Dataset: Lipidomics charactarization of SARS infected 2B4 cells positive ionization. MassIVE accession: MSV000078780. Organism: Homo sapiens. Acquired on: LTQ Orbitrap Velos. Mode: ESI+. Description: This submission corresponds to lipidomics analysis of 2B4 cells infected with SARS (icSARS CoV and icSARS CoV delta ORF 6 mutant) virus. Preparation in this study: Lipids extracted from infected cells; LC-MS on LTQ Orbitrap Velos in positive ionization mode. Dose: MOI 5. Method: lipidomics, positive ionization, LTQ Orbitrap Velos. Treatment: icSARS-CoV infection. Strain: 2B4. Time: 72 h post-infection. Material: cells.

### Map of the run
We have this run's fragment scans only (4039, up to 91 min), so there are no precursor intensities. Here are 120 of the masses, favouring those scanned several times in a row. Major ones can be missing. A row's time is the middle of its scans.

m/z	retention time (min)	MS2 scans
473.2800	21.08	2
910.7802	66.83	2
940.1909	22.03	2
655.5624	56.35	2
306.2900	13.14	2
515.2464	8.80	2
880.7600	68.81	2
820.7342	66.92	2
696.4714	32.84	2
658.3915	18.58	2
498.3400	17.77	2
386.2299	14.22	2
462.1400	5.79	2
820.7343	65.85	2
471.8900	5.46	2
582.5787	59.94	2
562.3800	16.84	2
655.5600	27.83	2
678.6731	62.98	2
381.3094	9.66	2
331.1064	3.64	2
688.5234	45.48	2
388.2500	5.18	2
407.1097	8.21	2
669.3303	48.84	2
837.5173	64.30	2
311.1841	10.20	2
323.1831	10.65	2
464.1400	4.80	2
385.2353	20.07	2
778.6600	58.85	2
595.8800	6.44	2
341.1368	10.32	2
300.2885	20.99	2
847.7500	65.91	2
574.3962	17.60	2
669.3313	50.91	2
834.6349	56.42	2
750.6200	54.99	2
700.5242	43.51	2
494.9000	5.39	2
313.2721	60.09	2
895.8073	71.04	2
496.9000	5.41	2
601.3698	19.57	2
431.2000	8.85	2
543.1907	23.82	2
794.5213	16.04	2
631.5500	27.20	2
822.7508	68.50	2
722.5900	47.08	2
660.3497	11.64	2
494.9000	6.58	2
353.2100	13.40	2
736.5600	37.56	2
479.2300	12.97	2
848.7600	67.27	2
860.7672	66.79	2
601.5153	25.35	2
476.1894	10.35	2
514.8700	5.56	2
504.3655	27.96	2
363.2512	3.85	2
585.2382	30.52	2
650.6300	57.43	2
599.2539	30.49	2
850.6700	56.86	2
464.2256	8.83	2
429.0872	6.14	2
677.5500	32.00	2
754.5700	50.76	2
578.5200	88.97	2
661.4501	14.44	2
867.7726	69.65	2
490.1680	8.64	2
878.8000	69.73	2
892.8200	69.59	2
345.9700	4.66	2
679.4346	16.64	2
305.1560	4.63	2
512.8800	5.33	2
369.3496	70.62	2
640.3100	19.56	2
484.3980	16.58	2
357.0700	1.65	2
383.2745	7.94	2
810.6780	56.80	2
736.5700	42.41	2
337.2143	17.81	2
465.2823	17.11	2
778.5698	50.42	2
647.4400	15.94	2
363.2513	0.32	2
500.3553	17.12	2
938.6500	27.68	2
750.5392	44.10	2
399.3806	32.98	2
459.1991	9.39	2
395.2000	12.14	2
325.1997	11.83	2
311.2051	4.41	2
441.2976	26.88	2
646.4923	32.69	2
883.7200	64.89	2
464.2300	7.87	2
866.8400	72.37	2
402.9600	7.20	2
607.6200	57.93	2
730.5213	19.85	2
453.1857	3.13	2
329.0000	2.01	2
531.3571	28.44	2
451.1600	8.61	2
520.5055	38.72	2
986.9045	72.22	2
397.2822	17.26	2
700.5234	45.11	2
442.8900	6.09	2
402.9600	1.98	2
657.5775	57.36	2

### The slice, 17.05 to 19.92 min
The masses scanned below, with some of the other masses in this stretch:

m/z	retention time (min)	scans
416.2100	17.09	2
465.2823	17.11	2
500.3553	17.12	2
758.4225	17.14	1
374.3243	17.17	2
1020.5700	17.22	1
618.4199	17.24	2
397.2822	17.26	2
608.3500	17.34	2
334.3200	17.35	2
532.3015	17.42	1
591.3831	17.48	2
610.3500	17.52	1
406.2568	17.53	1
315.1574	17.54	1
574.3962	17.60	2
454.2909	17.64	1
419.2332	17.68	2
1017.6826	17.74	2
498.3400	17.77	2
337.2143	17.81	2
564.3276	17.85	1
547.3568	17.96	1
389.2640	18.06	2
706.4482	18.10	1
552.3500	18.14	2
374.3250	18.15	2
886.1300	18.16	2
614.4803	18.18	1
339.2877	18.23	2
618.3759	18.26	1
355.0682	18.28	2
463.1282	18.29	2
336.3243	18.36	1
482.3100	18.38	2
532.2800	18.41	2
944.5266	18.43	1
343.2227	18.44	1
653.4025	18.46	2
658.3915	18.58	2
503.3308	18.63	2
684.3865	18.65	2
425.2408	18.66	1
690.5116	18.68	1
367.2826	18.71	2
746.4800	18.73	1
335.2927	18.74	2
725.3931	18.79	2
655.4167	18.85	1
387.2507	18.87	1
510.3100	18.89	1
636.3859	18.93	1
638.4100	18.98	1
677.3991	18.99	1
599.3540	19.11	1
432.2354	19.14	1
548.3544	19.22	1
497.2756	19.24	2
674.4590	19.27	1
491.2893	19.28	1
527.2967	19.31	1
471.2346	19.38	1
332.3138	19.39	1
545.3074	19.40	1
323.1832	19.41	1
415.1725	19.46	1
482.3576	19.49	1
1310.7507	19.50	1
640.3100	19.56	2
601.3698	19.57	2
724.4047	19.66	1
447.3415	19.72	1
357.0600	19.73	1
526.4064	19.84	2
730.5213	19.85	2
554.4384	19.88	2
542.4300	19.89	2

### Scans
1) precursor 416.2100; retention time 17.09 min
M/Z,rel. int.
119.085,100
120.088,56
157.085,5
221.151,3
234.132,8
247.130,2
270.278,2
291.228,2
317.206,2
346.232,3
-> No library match. No formula scored well. Low-mass fragments fit 157.085 C8H13O3+, 119.085 C9H11+.

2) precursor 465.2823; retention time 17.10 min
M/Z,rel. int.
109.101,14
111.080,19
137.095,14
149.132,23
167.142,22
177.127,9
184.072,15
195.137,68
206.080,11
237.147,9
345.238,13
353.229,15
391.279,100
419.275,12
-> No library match. No formula scored well. Low-mass fragments fit 167.142 C11H19O+, 149.132 C11H17+, 137.095 C9H13O+, 111.080 C7H11O+, 109.101 C8H13+.

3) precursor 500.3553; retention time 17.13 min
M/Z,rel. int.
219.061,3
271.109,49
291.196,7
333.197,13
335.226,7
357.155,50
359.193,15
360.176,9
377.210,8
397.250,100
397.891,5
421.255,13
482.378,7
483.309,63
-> The ion is C27H50NO7+. This scan alone may not settle the call. Much of the strong signal is not assigned to this ion.

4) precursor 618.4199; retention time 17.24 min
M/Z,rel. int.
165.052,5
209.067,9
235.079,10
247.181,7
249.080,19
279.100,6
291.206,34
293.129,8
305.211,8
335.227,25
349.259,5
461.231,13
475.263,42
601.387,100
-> Ion formula probably C32H60NO10+. This scan alone may not settle the call.

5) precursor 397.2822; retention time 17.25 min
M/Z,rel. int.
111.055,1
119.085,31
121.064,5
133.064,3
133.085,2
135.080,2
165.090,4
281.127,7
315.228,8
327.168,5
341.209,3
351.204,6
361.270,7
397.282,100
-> Ion formula probably C25H37N2O2+.
Annotated peaks: 397.282 C25H37N2O2+ precursor; 165.090 C10H13O2+; 135.080 C9H11O+; 133.064 C9H9O+; 121.064 C8H9O+; 119.085 C9H11+; 111.055 C5H7N2O+

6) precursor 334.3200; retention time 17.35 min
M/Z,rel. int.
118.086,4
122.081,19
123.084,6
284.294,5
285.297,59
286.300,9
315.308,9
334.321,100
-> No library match. No formula scored well. Low-mass fragments fit 122.081 C4H12NO3+, 118.086 C5H12NO2+.

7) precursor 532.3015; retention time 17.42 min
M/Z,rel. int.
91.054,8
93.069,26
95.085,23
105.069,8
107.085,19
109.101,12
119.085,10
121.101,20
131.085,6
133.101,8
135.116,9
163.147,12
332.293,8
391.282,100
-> The ion is C26H47NO8P+.
Annotated peaks: 391.282 C24H39O4+ (C2H8NO4P lost); 332.293 C22H38NO+; 163.147 C12H19+; 135.116 C10H15+; 133.101 C10H13+; 131.085 C10H11+; 121.101 C9H13+; 119.085 C9H11+; 109.101 C8H13+; 107.085 C8H11+; 105.069 C8H9+; 95.085 C7H11+; 93.069 C7H9+; 91.054 C7H7+

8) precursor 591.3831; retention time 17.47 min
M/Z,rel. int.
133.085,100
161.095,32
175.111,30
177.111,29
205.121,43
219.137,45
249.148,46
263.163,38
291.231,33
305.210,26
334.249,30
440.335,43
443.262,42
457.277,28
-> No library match. Tentative formulas, best first: C32H56NaO8+, score 0.20; C29H55N2O10+, score 0.12. Low-mass fragments fit 133.085 C6H13O3+.

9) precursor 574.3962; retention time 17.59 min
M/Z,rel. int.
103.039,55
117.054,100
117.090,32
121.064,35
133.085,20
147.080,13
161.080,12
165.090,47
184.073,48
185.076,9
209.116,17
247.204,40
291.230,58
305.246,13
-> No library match. No formula scored well. Low-mass fragments fit 133.085 C6H13O3+, 121.064 C8H9O+, 117.090 C6H13O2+, 117.054 C5H9O3+, 103.039 C4H7O3+.

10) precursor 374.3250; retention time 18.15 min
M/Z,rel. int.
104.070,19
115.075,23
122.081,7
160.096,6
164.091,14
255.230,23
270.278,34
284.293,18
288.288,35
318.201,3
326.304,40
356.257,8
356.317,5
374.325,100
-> Ion formula probably C21H44NO4+.
Annotated peaks: 374.325 C21H44NO4+ precursor; 326.304 C20H40NO2+ (CH4O2 lost); 288.288 C17H38NO2+ (C4H6O2 lost); 284.293 C18H38NO+ (C3H6O3 lost); 270.278 C17H36NO+ (C4H8O3 lost); 255.230 C16H31O2+ (C5H13NO2 lost); 164.091 C6H14NO4+; 160.096 C7H14NO3+; 122.081 C4H12NO3+; 115.075 C6H11O2+; 104.070 C4H10NO2+

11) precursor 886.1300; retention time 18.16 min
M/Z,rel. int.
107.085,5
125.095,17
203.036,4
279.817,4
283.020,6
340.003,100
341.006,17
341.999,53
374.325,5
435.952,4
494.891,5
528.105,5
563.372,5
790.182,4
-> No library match. No formula scored well. Low-mass fragments fit 125.095 C8H13O+, 107.085 C8H11+.

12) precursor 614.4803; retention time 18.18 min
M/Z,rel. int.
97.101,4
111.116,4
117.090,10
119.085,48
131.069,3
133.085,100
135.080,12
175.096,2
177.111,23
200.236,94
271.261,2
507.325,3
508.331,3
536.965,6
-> The ion is C31H68NO10+.
Annotated peaks: 200.236 C13H30N+; 177.111 C8H17O4+; 135.080 C9H11O+; 133.085 C6H13O3+; 119.085 C9H11+; 117.090 C6H13O2+; 111.116 C8H15+

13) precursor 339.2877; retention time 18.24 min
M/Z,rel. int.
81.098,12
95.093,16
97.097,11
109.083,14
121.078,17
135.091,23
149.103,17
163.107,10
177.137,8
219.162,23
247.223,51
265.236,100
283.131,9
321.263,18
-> Ion formula probably C21H39O3+. This scan alone may not settle the call. Much of the strong signal is not assigned to this ion.

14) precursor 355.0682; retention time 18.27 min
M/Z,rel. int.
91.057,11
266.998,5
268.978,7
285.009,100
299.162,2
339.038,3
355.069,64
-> Likely siloxane background ion.

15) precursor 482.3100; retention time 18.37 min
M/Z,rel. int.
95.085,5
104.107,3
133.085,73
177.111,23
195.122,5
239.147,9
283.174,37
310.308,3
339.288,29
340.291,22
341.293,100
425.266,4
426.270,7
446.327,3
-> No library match. No formula scored well. Mass differences fit C2H8NO4P to 341.293. Low-mass fragments fit 133.085 C6H13O3+, 95.085 C7H11+.

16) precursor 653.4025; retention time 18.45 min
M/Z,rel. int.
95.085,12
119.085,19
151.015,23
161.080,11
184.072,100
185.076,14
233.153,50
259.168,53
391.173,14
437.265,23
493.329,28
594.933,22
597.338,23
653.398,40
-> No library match. No formula scored well. Low-mass fragments fit 161.080 C7H13O4+, 119.085 C9H11+, 95.085 C7H11+.

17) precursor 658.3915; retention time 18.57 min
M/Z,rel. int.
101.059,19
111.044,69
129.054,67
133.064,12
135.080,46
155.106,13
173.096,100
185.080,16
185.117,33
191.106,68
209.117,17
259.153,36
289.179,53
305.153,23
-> C37H56NO9+; most likely C37H52O9 as [M+NH4]+. No structure assigned.
Annotated peaks: 305.153 C21H21O2+; 289.179 C18H25O3+; 259.153 C13H23O5+; 209.117 C12H17O3+; 191.106 C12H15O2+; 185.117 C10H17O3+; 185.080 C9H13O4+; 173.096 C12H13O+; 155.106 C9H15O2+; 135.080 C9H11O+; 133.064 C9H9O+; 129.054 C6H9O3+; 111.044 C6H7O2+; 101.059 C5H9O2+

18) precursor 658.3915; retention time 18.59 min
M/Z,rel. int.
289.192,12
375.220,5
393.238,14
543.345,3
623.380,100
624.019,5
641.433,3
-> The ion is C37H56NO9+. This scan alone may not settle the call.
Annotated peaks: 623.380 C37H53NO7+•

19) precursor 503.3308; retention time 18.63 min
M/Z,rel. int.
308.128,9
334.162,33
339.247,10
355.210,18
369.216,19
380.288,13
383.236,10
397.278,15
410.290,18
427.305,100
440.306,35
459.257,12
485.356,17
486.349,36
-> Ion formula probably C28H48NaO6+. This scan alone may not settle the call. Much of the strong signal is not assigned to this ion.

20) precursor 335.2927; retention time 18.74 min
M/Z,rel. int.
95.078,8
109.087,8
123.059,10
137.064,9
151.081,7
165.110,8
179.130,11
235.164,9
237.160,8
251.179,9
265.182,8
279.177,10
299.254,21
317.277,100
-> The ion is C22H39O2+. This scan alone may not settle the call.

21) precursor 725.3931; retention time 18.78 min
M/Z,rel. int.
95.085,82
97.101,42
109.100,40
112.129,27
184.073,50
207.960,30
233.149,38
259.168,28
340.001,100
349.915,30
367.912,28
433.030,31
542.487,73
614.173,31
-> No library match. No formula scored well. Low-mass fragments fit 97.101 C7H13+, 95.085 C7H11+.

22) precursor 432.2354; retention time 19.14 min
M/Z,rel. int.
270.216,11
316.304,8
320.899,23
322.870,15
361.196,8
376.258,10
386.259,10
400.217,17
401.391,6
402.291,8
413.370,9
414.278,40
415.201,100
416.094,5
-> Ion formula probably C24H34NO6+. This scan alone may not settle the call.

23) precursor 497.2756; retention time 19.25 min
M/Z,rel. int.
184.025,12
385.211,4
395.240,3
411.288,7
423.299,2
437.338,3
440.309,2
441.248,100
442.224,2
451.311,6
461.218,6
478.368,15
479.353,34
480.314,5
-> The ion is C28H43NaO4P+. This ion alone may not settle the call. Much of the strong signal is not assigned to this ion.

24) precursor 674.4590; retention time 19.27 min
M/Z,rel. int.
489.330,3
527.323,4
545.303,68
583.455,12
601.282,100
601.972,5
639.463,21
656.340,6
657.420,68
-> Ion formula probably C39H64NO8+. This scan alone may not settle the call.

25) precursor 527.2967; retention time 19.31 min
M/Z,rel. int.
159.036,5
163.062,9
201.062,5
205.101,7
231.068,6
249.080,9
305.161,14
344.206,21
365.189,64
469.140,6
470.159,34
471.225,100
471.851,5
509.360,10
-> Ion formula probably C31H43O7+. This scan alone may not settle the call. Much of the strong signal is not assigned to this ion.

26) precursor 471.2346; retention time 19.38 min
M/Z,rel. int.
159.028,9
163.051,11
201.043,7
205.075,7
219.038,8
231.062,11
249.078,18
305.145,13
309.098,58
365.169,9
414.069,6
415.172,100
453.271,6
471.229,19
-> The ion is C27H35O7+. This scan alone may not settle the call.

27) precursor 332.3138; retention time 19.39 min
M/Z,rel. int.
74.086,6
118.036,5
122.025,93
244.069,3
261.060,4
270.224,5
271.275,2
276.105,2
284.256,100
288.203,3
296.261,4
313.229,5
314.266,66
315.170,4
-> Ion formula probably C19H42NO3+. This scan alone may not settle the call.

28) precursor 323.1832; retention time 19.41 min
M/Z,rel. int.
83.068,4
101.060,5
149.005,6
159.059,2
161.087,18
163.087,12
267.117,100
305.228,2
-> Ion formula probably C18H27O5+. This scan alone may not settle the call. Much of the strong signal is not assigned to this ion.

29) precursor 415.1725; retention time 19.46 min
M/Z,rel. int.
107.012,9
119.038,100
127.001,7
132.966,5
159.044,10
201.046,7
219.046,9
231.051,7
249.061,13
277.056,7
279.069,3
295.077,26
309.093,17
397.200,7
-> The ion is C23H27O7+. This scan alone may not settle the call. Much of the strong signal is not assigned to this ion.

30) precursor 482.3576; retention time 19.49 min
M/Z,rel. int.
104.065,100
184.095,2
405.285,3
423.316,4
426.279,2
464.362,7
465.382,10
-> Ion formula probably C24H53NO6P+. This scan alone may not settle the call. Much of the strong signal is not assigned to this ion.

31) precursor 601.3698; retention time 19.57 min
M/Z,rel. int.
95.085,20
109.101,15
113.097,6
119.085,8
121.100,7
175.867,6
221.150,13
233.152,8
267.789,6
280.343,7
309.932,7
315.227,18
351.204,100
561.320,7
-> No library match. No formula scored well. Low-mass fragments fit 121.100 C9H13+, 119.085 C9H11+, 109.101 C8H13+, 95.085 C7H11+.

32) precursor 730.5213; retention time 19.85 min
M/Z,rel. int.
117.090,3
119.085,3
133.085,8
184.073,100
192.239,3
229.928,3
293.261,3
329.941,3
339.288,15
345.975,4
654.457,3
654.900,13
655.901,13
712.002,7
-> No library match. Tentative formulas, best first: C43H72NO8+, score 0.49. Low-mass fragments fit 133.085 C6H13O3+.

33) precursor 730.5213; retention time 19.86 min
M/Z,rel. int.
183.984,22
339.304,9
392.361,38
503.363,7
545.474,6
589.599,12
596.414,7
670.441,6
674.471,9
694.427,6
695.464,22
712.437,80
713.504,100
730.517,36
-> Ion formula probably C43H72NO8+. This scan alone may not settle the call. Much of the strong signal is not assigned to this ion.

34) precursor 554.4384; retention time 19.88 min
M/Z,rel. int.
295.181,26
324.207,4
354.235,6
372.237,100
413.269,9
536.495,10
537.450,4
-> Ion formula probably C32H60NO6+. This scan alone may not settle the call.
Annotated peaks: 372.237 C19H34NO6+ (C13H26 lost)

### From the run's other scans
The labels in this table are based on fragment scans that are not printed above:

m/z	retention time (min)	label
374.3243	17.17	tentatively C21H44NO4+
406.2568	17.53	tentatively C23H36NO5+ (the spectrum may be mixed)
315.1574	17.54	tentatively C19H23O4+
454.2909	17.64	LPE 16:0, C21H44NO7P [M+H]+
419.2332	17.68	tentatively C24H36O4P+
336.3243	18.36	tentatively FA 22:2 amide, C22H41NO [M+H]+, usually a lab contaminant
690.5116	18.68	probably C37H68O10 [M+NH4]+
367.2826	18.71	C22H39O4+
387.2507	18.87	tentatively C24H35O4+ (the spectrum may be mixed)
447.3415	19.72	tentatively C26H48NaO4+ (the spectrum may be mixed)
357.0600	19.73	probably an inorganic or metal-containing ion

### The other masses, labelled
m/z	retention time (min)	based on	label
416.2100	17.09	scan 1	no label
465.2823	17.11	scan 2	no label
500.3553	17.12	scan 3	probably C27H50NO7+ (the spectrum may be mixed)
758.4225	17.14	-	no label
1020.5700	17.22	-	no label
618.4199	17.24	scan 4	tentatively C32H60NO10+
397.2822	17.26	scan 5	tentatively C25H37N2O2+
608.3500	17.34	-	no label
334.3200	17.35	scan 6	no label
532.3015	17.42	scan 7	C26H47NO8P+
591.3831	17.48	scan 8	no label
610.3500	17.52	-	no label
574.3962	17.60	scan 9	no label
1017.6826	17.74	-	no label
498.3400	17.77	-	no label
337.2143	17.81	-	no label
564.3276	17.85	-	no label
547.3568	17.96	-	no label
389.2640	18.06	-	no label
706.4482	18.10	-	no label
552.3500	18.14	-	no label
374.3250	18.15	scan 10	tentatively C21H44NO4+
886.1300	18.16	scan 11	no label
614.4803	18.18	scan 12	C31H68NO10+
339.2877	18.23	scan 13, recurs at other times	tentatively C21H39O3+ (the spectrum may be mixed) (perhaps background, or a peak's tail)
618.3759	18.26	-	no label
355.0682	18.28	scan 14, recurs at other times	probably a siloxane background ion (perhaps background, or a peak's tail)
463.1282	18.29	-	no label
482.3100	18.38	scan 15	no label
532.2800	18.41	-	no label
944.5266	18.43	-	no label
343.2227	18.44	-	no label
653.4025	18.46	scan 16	no label
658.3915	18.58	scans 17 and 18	probably C37H52O9 [M+NH4]+
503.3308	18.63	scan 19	tentatively C28H48NaO6+ (the spectrum may be mixed)
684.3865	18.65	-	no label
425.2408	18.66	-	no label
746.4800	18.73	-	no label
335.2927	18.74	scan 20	probably C22H39O2+
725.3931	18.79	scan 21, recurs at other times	no label (perhaps background, or a peak's tail)
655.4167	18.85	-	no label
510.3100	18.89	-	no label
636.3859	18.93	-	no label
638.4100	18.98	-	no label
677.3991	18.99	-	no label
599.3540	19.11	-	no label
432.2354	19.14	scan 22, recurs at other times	tentatively C24H34NO6+ (perhaps background, or a peak's tail)
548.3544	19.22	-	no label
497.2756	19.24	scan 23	probably C28H43NaO4P+ (the spectrum may be mixed)
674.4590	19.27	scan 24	tentatively C39H64NO8+
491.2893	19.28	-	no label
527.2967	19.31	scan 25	tentatively C31H43O7+ (the spectrum may be mixed)
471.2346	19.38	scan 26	probably C27H35O7+
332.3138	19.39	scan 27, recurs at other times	tentatively C19H42NO3+ (perhaps background, or a peak's tail)
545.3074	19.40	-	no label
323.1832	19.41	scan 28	tentatively C18H27O5+ (the spectrum may be mixed)
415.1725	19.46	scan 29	probably C23H27O7+ (the spectrum may be mixed)
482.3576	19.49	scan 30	tentatively C24H53NO6P+ (the spectrum may be mixed)
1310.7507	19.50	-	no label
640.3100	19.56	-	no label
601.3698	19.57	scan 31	no label
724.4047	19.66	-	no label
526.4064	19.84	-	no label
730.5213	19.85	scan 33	tentatively C43H72NO8+ (the spectrum may be mixed)
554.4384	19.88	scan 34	tentatively C32H60NO6+
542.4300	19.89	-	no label